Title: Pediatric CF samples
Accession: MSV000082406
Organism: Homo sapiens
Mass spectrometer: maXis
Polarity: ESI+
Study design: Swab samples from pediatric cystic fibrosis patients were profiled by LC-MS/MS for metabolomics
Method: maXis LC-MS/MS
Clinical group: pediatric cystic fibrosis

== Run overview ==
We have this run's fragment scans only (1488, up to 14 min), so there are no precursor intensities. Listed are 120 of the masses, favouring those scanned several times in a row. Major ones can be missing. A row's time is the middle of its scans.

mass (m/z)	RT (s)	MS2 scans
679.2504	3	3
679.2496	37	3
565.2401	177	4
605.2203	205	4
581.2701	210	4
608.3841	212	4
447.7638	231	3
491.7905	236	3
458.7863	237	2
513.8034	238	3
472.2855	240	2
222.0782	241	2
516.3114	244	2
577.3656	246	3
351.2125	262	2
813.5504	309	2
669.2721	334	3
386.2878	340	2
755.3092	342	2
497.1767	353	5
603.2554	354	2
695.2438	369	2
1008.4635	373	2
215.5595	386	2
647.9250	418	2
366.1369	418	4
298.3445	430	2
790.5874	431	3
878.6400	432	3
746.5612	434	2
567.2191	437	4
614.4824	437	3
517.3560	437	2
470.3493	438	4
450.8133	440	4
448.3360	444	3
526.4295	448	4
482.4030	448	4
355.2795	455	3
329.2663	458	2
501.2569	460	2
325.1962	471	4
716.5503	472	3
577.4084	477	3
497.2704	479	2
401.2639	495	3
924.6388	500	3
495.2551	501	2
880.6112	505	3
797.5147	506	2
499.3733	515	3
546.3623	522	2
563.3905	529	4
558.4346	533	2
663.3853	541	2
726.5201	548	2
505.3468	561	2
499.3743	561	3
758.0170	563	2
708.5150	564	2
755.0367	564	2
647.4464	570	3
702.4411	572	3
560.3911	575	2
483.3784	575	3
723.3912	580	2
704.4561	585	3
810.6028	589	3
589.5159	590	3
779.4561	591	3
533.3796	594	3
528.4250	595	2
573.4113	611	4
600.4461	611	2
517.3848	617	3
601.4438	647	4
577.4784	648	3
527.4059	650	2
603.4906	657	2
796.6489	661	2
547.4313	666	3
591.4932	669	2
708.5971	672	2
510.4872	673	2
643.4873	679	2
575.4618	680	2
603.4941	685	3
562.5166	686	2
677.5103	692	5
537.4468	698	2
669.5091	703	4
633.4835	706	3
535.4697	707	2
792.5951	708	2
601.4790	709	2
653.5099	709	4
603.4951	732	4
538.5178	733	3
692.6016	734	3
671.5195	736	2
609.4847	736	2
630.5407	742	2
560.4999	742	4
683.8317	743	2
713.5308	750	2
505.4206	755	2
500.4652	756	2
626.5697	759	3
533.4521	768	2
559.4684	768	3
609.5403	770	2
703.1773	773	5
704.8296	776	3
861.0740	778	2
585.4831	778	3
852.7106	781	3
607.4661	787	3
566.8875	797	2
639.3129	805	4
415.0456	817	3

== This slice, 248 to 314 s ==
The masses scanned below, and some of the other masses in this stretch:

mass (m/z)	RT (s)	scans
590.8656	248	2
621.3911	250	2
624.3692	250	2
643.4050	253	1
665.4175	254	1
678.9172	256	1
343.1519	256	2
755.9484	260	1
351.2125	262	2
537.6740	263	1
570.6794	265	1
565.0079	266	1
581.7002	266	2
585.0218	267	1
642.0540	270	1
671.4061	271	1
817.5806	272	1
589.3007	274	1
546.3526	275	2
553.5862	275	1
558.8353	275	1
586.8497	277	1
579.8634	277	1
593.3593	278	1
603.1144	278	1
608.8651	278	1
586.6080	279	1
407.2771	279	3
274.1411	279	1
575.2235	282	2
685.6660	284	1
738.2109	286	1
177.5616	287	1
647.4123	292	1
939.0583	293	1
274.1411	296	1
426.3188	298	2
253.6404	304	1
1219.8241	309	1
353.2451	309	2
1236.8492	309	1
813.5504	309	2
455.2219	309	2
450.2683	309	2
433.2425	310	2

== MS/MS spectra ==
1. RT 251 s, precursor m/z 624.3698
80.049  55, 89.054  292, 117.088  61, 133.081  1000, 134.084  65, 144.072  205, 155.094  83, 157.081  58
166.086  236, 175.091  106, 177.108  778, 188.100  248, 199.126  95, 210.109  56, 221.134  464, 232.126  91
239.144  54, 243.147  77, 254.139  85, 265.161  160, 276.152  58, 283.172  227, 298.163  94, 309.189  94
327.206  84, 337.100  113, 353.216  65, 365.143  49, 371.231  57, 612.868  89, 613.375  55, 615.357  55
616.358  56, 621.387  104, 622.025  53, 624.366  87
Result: By mass alone: 166.086 C9H12NO2+, 80.049 C5H6N+. No formula scored well. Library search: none.

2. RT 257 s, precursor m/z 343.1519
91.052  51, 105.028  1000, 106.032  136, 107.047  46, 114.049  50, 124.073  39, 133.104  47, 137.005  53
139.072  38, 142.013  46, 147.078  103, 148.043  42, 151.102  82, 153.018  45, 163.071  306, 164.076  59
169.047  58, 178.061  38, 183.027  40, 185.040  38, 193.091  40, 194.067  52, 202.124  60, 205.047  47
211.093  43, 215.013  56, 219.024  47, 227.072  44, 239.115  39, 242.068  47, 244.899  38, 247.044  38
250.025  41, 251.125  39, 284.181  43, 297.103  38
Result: Best ion formula, uncertain: C20H23O5+. Some main peaks are unassigned, so the spectrum may be mixed.

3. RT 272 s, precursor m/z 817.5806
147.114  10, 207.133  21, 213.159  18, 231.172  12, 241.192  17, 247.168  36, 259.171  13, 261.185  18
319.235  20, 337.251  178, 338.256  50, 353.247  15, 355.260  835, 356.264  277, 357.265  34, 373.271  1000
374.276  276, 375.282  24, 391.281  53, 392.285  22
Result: Ion formula C48H81O10+; adduct and structure open. This ion alone may not settle the call.

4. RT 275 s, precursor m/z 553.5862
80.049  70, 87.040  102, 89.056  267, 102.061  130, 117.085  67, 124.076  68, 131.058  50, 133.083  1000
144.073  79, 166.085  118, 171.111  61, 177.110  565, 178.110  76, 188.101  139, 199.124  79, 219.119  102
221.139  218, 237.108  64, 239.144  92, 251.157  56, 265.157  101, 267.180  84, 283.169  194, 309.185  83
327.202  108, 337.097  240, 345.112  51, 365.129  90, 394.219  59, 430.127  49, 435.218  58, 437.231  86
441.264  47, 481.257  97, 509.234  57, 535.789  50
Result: By mass alone: 124.076 C7H10NO+, 80.049 C5H6N+. No formula scored well. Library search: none.

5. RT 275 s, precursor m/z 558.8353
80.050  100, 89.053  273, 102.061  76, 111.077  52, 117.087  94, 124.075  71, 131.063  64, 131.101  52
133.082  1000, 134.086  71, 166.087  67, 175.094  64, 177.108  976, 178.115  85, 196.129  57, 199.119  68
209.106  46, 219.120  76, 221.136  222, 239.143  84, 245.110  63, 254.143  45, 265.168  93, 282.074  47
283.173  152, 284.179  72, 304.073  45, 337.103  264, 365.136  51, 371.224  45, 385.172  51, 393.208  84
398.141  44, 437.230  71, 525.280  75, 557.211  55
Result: By mass alone: 124.075 C7H10NO+, 80.050 C5H6N+. No formula scored well. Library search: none.

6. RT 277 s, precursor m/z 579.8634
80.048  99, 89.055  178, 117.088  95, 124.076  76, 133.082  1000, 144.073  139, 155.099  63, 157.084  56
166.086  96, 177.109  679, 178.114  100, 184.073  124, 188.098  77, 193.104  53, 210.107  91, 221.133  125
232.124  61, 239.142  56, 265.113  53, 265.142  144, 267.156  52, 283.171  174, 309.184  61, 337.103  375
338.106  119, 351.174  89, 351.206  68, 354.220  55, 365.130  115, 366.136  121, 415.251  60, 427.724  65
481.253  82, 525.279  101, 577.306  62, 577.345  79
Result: By mass alone: 166.086 C9H12NO2+, 124.076 C7H10NO+. No formula scored well. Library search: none.

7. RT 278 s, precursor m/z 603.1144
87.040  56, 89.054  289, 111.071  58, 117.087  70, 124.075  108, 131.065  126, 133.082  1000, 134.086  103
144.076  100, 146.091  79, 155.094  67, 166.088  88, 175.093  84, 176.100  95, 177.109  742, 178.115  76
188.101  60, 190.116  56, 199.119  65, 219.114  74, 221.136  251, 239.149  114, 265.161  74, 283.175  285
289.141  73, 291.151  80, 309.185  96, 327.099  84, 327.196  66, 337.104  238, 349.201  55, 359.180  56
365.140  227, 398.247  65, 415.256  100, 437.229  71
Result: By mass alone: 146.091 C5H12N3O2+, 144.076 C5H10N3O2+. No formula scored well. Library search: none.

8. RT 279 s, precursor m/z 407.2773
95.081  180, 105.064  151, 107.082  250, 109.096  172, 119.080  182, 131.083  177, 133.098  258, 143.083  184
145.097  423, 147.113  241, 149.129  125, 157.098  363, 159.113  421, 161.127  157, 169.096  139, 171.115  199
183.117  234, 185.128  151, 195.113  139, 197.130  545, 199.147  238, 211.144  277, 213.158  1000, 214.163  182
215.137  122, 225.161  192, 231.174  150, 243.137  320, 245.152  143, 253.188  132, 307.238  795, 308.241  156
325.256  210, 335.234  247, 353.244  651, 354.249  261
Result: Ion formula C24H39O5+; adduct and structure open. A better scan would help confirm this. Some main peaks are unassigned, so the spectrum may be mixed.

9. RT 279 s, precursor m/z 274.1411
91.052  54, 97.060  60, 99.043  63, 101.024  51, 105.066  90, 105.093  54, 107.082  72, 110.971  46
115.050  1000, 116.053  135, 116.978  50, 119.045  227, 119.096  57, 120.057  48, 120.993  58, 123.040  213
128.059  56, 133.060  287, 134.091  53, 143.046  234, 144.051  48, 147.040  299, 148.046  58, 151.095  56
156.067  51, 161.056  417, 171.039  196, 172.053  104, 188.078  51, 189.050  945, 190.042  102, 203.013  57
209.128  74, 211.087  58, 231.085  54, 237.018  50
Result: By mass alone: 101.024 C4H5O3+. No formula scored well. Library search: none.

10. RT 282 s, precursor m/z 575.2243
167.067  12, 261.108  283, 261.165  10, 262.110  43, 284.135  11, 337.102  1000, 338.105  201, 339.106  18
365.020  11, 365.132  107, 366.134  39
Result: Best ion formula, uncertain: C31H36NaO9+. A better scan would help confirm this.

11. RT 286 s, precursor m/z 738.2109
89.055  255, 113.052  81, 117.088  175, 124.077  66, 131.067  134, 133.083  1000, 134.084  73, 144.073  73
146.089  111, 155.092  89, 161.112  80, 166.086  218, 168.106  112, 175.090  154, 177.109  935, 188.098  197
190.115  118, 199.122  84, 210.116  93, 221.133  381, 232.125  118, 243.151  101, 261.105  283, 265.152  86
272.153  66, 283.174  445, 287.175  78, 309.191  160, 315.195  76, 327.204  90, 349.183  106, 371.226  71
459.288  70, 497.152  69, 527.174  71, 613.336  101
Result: By mass alone: 155.092 C6H11N4O+. No formula scored well. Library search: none.

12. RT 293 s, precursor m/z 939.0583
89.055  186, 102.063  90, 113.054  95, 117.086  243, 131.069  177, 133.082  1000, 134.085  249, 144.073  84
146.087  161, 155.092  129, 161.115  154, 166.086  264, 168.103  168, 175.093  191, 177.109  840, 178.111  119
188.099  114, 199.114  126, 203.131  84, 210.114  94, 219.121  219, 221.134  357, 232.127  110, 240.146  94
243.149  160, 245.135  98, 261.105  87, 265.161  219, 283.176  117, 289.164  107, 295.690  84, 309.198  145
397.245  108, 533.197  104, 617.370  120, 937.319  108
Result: Assigned product ions: 243.149 C15H19N2O+, 166.086 C9H12NO2+, 155.092 C6H11N4O+. Best ion formula, uncertain: C38H35Cl4N6O10S2+.

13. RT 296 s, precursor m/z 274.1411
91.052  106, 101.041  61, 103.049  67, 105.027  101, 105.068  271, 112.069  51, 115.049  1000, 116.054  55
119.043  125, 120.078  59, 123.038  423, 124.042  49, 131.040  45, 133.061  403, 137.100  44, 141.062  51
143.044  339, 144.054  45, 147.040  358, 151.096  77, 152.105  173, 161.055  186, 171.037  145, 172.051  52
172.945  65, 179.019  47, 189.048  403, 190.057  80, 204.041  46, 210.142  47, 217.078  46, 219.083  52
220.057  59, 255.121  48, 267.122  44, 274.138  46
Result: No formula scored well. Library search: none.

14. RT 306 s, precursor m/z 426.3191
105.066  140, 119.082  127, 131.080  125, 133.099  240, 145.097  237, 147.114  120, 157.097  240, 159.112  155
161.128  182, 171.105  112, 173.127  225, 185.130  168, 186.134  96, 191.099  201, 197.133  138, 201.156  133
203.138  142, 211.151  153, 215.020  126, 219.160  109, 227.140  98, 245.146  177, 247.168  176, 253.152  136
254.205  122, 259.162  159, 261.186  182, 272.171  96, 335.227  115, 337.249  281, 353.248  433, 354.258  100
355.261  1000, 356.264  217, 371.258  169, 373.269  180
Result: Fragments: 355.261 C24H35O2+, 197.133 C15H17+. Likely cholic acid, CC(CCC(=O)O)C1CCC2C3C(O)CC4CC(O)CCC4(C)C3CC(O)C12C or a close isomer (C24H40O5, [M+NH4]+). Some main peaks are unassigned, so the spectrum may be mixed.

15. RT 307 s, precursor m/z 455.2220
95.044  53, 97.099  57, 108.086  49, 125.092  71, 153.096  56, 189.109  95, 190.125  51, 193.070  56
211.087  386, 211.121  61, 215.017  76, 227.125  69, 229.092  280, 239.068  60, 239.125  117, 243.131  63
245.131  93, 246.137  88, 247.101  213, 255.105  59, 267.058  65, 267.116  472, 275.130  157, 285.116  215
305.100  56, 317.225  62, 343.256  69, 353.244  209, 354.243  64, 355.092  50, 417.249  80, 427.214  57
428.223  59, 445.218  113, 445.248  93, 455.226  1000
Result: Best ion formula, uncertain: C21H36NaO9+. This ion alone may not settle the call.

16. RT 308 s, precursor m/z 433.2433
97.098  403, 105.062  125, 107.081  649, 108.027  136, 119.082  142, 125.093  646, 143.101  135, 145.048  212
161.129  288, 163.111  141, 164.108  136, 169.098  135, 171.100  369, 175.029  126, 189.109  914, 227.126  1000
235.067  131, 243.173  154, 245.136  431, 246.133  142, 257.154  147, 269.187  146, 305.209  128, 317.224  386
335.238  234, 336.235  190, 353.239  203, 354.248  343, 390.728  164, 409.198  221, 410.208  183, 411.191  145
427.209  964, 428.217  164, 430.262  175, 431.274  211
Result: Best ion formula, uncertain: C21H37O9+. A better scan would help confirm this. Some main peaks are unassigned, so the spectrum may be mixed.

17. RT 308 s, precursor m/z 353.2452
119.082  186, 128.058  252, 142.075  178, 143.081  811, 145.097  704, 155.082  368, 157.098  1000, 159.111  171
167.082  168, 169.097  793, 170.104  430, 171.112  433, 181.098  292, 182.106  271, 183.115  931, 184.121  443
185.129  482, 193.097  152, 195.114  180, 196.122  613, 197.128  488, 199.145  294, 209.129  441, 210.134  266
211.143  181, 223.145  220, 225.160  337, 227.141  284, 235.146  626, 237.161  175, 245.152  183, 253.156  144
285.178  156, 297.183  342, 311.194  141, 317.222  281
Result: Neutral losses: C4H8 to 297.183. Ion formula C24H33O2+; adduct and structure open. May be an in-source fragment. Some main peaks are unassigned, so the spectrum may be mixed.

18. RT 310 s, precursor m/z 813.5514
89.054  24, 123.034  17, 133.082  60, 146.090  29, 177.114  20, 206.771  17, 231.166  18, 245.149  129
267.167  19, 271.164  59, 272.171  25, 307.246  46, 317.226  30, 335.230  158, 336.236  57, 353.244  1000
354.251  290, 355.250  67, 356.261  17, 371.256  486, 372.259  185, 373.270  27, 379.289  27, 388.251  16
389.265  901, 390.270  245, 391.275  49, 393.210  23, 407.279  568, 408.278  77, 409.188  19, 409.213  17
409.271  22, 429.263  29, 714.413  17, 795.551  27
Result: Ion formula C48H77O10+; adduct and structure open. A better scan would help confirm this.

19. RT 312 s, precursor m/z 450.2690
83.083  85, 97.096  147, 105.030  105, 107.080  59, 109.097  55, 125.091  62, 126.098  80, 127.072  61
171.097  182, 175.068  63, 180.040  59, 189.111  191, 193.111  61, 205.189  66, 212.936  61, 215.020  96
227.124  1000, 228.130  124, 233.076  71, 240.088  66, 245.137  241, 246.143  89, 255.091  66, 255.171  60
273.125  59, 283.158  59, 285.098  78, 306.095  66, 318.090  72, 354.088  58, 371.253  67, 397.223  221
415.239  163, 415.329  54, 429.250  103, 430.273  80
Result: Best ion formula, uncertain: C21H40NO9+. A better scan would help confirm this. Some main peaks are unassigned, so the spectrum may be mixed.

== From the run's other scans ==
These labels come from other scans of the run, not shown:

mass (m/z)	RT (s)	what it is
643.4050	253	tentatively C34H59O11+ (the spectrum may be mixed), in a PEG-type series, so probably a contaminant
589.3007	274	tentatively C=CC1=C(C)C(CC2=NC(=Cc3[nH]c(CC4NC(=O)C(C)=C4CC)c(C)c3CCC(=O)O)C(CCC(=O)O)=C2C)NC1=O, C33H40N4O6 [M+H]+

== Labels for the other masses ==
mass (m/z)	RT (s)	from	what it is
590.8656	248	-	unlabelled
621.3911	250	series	probably a PEG-type polymer or detergent, in a series with steps of C2H4O
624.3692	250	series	probably a PEG-type polymer or detergent, in a series with steps of C2H4O
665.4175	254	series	probably a PEG-type polymer or detergent, in a series with steps of C2H4O
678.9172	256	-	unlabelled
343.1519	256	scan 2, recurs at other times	tentatively C20H23O5+ (the spectrum may be mixed) (perhaps background, or a peak's tail)
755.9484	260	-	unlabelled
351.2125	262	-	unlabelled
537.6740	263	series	probably a PEG-type polymer or detergent, in a series with steps of C2H4O
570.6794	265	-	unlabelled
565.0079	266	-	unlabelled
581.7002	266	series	probably a PEG-type polymer or detergent, in a series with steps of C2H4O
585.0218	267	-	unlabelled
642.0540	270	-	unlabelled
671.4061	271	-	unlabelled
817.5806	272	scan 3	probably C48H81O10+
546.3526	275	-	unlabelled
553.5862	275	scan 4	unlabelled
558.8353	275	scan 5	unlabelled
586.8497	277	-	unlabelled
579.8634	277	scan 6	unlabelled
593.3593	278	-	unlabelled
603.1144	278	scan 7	unlabelled
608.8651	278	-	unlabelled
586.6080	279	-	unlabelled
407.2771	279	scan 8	probably C24H39O5+ (the spectrum may be mixed)
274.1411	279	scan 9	unlabelled
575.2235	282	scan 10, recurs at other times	tentatively C31H36NaO9+ (perhaps background, or a peak's tail)
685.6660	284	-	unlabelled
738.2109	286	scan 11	unlabelled
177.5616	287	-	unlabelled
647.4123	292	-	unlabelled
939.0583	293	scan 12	tentatively C38H35Cl4N6O10S2+
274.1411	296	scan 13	unlabelled
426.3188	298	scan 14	likely cholic acid or an isomer, C24H40O5 [M+NH4]+ (the spectrum may be mixed)
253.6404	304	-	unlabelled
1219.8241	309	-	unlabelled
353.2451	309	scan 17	probably C24H33O2+ (the spectrum may be mixed)
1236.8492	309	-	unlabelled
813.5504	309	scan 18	probably C48H77O10+
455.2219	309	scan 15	tentatively C21H36NaO9+
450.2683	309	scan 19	tentatively C21H40NO9+ (the spectrum may be mixed)
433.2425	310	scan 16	tentatively C21H37O9+ (the spectrum may be mixed)